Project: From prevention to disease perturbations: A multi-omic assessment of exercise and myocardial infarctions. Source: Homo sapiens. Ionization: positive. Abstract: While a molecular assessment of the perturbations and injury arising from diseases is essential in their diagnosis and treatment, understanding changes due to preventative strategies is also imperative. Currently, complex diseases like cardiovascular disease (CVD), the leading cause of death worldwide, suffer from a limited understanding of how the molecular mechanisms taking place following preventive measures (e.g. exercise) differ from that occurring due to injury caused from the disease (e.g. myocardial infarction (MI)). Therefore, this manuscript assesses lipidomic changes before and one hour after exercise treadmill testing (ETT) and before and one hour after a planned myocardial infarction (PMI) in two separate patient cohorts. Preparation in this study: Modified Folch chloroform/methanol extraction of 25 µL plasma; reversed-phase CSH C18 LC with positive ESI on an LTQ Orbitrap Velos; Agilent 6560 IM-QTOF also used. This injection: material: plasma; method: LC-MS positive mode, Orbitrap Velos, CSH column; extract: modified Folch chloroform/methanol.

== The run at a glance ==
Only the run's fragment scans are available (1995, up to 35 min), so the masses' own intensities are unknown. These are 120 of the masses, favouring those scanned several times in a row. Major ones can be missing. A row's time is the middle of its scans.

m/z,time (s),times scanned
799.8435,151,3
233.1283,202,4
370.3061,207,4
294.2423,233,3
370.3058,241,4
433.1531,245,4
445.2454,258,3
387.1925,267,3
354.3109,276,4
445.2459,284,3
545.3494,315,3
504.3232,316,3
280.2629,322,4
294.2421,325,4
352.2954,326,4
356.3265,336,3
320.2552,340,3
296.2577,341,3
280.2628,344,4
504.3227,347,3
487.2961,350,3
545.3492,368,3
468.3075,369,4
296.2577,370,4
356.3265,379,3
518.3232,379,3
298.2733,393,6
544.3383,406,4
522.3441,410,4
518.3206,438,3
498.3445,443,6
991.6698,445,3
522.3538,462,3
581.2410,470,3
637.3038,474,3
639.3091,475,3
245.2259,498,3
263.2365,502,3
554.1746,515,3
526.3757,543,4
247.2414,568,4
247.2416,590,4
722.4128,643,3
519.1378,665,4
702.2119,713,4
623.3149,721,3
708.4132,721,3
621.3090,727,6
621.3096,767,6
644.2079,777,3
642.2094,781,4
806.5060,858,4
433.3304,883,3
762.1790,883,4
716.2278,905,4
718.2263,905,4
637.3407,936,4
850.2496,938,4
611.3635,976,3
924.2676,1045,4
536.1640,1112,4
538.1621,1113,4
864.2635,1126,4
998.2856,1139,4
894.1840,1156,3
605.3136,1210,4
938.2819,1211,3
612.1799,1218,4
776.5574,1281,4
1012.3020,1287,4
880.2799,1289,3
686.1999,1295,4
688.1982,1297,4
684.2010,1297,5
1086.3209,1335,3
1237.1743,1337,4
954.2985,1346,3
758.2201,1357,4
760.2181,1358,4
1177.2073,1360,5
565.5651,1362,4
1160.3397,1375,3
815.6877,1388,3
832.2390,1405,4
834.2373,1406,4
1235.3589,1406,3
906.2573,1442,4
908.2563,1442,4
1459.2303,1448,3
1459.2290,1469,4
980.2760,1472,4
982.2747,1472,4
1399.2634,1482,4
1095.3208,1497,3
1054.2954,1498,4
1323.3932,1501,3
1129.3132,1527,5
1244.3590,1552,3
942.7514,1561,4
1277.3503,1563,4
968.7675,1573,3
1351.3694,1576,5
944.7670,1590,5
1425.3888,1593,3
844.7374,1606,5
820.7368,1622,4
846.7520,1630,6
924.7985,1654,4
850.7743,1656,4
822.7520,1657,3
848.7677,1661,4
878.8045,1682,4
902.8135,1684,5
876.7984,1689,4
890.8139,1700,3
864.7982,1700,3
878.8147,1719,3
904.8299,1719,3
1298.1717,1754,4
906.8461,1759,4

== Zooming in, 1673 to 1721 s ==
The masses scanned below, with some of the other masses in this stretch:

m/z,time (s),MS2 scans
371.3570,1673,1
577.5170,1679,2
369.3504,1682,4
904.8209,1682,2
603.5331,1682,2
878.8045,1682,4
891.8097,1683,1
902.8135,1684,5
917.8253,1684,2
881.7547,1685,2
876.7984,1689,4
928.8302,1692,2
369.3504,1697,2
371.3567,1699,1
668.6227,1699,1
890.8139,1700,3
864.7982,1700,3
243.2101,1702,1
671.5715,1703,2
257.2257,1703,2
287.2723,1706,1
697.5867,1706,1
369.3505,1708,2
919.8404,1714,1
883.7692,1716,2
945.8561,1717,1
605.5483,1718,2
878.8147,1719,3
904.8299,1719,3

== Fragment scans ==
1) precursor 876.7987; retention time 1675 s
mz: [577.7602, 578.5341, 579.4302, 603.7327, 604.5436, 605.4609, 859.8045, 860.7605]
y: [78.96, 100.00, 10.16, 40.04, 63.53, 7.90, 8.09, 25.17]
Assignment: Tentative composition C55H106NO6+.

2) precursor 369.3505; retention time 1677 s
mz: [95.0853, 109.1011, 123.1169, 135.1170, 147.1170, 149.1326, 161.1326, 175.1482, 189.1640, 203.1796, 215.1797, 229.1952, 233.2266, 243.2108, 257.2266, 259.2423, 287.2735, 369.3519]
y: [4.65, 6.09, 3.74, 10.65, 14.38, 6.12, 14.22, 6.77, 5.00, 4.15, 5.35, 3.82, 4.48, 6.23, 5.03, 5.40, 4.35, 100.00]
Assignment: Peaks explained: 161.1326 C12H17+, 147.1170 C11H15+. The ion is C27H45+.

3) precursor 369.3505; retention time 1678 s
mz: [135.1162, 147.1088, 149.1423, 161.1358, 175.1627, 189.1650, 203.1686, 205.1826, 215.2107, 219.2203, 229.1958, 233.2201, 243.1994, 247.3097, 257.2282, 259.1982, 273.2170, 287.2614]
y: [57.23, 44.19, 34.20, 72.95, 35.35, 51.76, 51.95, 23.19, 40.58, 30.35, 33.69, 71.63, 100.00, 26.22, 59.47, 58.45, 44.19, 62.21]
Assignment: Tentative composition C27H45+. A better scan would help confirm this. Much of the strong signal is not assigned to this ion.

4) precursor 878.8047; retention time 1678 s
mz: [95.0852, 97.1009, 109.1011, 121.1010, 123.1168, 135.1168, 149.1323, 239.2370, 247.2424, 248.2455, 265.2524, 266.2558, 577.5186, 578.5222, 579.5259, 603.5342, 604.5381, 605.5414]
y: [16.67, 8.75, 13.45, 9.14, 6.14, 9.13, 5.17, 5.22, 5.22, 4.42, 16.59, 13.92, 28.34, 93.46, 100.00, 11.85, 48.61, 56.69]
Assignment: The ion is C55H106NO6+. What was isolated is the M+2 isotope of that ion.

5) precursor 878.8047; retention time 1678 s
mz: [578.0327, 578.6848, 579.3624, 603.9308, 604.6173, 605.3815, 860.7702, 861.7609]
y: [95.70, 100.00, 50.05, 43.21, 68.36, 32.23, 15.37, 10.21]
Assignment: Tentative composition C55H106NO6+. What was isolated is the M+2 isotope of that ion.

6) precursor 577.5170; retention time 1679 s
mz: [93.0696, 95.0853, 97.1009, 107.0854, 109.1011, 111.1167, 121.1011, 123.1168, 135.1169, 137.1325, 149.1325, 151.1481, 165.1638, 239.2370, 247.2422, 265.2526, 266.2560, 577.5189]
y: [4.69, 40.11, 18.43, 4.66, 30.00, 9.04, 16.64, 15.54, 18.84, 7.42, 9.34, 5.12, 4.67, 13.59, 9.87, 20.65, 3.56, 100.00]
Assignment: Fragments: 265.2526 C18H33O+, 135.1169 C10H15+, 121.1011 C9H13+, 109.1011 C8H13+, 97.1009 C7H13+, 95.0853 C7H11+. The ion is C37H69O4+. Likely class: Glycerolipids.

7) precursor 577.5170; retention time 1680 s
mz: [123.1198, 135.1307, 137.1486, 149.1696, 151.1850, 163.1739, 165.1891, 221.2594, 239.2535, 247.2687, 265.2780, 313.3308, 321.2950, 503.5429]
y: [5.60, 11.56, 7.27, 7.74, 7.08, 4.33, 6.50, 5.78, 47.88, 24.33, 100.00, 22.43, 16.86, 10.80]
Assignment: The ion is C37H69O4+. A better scan would help confirm this.

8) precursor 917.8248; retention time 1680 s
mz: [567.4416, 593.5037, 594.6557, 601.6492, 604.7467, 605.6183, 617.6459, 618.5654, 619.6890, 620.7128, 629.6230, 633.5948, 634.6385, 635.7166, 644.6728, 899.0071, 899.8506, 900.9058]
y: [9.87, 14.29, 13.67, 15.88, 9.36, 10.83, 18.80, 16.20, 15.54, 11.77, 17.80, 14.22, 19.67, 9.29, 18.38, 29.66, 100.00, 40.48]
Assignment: Tentative composition C57H109N2O6+. A better scan would help confirm this.

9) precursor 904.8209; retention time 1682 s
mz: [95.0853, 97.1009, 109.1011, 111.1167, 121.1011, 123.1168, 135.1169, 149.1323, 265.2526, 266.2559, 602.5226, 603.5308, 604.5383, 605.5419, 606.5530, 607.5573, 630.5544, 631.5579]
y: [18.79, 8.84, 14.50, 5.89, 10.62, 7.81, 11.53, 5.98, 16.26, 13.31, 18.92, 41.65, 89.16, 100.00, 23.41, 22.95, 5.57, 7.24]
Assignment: Tentative composition C57H108NO6+. What was isolated is the M+2 isotope of that ion.

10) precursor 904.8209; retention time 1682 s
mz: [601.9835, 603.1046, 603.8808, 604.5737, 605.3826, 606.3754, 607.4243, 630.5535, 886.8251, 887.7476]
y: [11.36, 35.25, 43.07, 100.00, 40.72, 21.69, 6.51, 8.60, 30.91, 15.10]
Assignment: Tentative composition C57H108NO6+. What was isolated is the M+2 isotope of that ion.

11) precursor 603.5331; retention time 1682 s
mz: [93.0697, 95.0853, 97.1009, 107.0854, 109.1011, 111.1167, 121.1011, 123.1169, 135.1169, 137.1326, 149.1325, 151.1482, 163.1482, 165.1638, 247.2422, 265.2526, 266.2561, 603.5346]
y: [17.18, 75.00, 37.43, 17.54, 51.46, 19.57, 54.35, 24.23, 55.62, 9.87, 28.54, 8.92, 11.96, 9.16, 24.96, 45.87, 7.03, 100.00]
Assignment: The ion is C39H71O4+. Likely class: Glycerolipids.

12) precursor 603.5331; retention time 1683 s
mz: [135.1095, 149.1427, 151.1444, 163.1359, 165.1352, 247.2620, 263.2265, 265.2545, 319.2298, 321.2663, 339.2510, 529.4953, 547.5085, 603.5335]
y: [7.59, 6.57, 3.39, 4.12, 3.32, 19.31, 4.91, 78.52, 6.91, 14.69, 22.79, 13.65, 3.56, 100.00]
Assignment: Tentative composition C39H71O4+.

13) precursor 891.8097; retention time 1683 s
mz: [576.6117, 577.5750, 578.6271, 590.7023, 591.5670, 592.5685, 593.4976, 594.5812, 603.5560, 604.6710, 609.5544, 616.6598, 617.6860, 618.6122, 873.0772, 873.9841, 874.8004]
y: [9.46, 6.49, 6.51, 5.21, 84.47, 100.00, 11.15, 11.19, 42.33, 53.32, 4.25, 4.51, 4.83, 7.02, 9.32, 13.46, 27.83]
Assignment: Tentative composition C55H107N2O6+. Another ion of the same compound would help confirm this.

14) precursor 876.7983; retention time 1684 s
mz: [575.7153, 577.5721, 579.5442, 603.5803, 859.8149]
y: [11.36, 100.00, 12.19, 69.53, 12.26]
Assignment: The ion is C55H106NO6+. A better scan would help confirm this.

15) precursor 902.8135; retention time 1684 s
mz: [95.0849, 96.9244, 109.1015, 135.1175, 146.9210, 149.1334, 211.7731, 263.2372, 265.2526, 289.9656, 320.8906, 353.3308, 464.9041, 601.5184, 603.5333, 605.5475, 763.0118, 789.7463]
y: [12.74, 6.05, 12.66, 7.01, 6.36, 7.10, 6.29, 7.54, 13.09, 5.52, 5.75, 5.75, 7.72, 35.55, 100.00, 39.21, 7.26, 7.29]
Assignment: Peaks explained: 603.5333 C39H71O4+, 601.5184 C39H69O4+. Level 3: TG 54:3 | C57H104O6 | [M+NH4]+.

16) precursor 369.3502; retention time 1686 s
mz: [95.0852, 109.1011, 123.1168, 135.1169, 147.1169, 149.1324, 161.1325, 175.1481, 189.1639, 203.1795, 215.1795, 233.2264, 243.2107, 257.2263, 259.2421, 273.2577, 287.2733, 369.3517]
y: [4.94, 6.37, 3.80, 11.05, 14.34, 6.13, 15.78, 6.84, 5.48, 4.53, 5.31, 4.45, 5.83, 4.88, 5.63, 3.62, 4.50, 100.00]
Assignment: Peaks explained: 161.1325 C12H17+, 147.1169 C11H15+. The ion is C27H45+. Likely class: Steroids and steroid derivatives.

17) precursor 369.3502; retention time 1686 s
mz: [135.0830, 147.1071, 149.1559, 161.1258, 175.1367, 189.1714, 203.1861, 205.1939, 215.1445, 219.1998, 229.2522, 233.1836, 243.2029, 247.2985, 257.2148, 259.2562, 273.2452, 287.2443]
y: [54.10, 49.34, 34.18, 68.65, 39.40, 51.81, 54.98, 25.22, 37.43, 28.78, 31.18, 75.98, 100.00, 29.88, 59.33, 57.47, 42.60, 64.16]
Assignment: The ion is C27H45+. A better scan would help confirm this. Much of the strong signal is not assigned to this ion.

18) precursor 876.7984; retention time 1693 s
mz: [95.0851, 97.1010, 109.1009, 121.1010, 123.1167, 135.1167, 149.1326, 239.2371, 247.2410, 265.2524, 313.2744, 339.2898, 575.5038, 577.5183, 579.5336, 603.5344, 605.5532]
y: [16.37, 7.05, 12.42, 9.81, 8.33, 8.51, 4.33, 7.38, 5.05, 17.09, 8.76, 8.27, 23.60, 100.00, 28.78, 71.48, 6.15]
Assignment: Peaks explained: 603.5344 C39H71O4+, 579.5336 C37H71O4+, 577.5183 C37H69O4+, 575.5038 C37H67O4+. Lipid: TG 52:2 (C55H102O6, [M+NH4]+).

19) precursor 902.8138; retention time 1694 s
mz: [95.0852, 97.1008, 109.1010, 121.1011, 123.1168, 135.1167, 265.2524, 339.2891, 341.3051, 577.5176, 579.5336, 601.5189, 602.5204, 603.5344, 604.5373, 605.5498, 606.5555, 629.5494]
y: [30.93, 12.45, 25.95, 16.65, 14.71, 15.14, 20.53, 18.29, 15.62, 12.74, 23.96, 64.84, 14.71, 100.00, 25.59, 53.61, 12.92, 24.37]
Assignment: Peaks explained: 629.5494 C41H73O4+, 605.5498 C39H73O4+, 603.5344 C39H71O4+, 601.5189 C39H69O4+, 109.1010 C8H13+, 95.0852 C7H11+. [M+NH4]+ of TG 54:3, C57H104O6 (rule-based lipid annotation).

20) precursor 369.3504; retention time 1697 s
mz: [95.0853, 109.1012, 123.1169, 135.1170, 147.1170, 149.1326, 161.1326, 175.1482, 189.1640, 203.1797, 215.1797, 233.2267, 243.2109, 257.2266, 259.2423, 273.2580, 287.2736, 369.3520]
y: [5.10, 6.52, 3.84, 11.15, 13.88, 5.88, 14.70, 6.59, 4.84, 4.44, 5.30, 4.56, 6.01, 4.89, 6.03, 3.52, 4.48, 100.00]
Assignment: Fragments: 259.2423 C19H31+, 175.1482 C13H19+, 161.1326 C12H17+, 147.1170 C11H15+, 135.1170 C10H15+, 109.1012 C8H13+. The ion is C27H45+. Likely class: Steroids and steroid derivatives.

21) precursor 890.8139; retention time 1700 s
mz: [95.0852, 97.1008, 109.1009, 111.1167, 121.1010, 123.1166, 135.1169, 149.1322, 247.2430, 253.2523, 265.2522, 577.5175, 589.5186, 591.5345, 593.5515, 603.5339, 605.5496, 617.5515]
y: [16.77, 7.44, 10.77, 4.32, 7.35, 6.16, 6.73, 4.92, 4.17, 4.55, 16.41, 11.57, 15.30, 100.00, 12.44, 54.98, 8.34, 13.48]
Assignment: Fragment formulas: 603.5339 C39H71O4+, 591.5345 C38H71O4+. [M+NH4]+ of TG 53:2, C56H104O6 (rule-based lipid annotation).

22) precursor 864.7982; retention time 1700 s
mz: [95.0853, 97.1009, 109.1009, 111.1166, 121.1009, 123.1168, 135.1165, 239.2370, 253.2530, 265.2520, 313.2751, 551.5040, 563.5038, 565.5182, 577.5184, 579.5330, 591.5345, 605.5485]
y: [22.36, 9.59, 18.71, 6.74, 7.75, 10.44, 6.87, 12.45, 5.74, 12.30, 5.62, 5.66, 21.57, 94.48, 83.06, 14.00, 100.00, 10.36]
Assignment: Assigned ions: 591.5345 C38H71O4+, 577.5184 C37H69O4+, 565.5182 C36H69O4+, 95.0853 C7H11+. Level 3: TG 51:1 | C54H102O6 | [M+NH4]+. Only the total of carbons and double bonds is known.

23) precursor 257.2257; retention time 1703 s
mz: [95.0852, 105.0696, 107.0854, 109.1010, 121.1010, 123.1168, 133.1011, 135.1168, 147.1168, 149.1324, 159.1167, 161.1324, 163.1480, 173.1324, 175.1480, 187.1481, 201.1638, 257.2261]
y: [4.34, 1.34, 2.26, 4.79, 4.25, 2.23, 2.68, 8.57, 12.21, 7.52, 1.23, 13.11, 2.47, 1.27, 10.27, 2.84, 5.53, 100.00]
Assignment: Fragment formulas: 175.1480 C13H19+, 161.1324 C12H17+, 147.1168 C11H15+, 135.1168 C10H15+. The ion is C19H29+. Likely class: Steroids and steroid derivatives.
Structure candidates, most likely first: Androstane-3,17-diol, CC12CCC3C(CCC4CC(O)CCC43C)C1CCC2O as [M+H-2H2O]+ (13%); CC12CCCC1C1CC=C3CC(O)CCC3(C)C1CC2 as [M+H-H2O]+ (9%); CC12CCCC=C1CCC1C2CCC2(C)C(O)CCC12 as [M+H-H2O]+ (9%); none of these (69%)

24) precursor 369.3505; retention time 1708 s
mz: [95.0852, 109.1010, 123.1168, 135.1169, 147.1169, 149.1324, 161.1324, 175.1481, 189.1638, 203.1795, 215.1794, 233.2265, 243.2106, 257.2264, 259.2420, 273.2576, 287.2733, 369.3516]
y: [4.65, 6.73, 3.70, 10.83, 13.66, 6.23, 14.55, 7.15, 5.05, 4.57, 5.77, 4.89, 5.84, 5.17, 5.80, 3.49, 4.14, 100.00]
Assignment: Fragment formulas: 175.1481 C13H19+, 161.1324 C12H17+, 147.1169 C11H15+, 135.1169 C10H15+. The ion is C27H45+. Likely class: Steroids and steroid derivatives.

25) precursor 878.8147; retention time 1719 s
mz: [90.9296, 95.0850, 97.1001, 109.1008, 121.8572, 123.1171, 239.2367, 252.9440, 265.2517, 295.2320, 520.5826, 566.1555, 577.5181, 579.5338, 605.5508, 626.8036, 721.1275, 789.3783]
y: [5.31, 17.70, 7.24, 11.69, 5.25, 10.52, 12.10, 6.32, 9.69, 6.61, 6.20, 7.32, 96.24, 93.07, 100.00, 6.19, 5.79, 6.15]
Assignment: Peaks explained: 605.5508 C39H73O4+, 579.5338 C37H71O4+, 577.5181 C37H69O4+. triacylglycerol; TG 52:1; C55H104O6; [M+NH4]+.

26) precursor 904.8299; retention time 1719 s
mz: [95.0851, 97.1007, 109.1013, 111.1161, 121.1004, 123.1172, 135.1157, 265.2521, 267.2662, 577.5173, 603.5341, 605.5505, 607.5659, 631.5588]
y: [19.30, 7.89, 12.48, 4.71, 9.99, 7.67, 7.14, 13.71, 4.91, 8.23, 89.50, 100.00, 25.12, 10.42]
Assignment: Fragment formulas: 607.5659 C39H75O4+, 605.5505 C39H73O4+, 603.5341 C39H71O4+, 265.2521 C18H33O+, 109.1013 C8H13+, 95.0851 C7H11+. Lipid: TG 54:2 (C57H106O6, [M+NH4]+).

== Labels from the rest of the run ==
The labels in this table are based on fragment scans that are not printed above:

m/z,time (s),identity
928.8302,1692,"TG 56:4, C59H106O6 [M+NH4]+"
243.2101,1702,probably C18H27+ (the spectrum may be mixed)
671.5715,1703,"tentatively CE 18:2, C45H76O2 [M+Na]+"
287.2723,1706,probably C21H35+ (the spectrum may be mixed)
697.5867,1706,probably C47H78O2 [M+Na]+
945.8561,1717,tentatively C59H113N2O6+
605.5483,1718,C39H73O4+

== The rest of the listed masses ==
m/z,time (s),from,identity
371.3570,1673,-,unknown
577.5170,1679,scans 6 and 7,C37H69O4+
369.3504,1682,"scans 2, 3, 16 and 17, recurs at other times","C27H45+ (perhaps background, or a peak's tail)"
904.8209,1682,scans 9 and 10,perhaps an isotope peak of C57H108NO6+
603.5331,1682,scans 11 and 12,C39H71O4+
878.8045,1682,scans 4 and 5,perhaps an isotope peak of C55H106NO6+
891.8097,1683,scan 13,tentatively C55H107N2O6+
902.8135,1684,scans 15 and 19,"TG 54:3, C57H104O6 [M+NH4]+"
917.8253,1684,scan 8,tentatively C57H109N2O6+
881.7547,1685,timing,probably [M+Na]+ of the molecule that gives 876.7984 (TG 52:2)
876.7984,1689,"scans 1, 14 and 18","TG 52:2, C55H102O6 [M+NH4]+"
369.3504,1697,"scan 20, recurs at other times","C27H45+ (perhaps background, or a peak's tail)"
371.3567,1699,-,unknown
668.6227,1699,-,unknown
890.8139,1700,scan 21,"TG 53:2, C56H104O6 [M+NH4]+"
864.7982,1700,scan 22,"TG 51:1, C54H102O6 [M+NH4]+"
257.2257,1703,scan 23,C19H29+
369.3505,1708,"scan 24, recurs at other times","C27H45+ (perhaps background, or a peak's tail)"
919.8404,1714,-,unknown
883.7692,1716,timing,probably [M+Na]+ of the molecule that gives 878.8147 (TG 52:1)
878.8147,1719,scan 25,"TG 52:1, C55H104O6 [M+NH4]+"
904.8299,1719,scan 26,"TG 54:2, C57H106O6 [M+NH4]+"

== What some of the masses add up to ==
- At 1689 s, 2 masses probably come from one molecule, TG 52:2 (C55H102O6): 876.7984 [M+NH4]+ and 881.7547 [M+Na]+.
- At 1719 s, 2 masses probably come from one molecule, TG 52:1 (C55H104O6): 878.8147 [M+NH4]+ and 883.7692 [M+Na]+.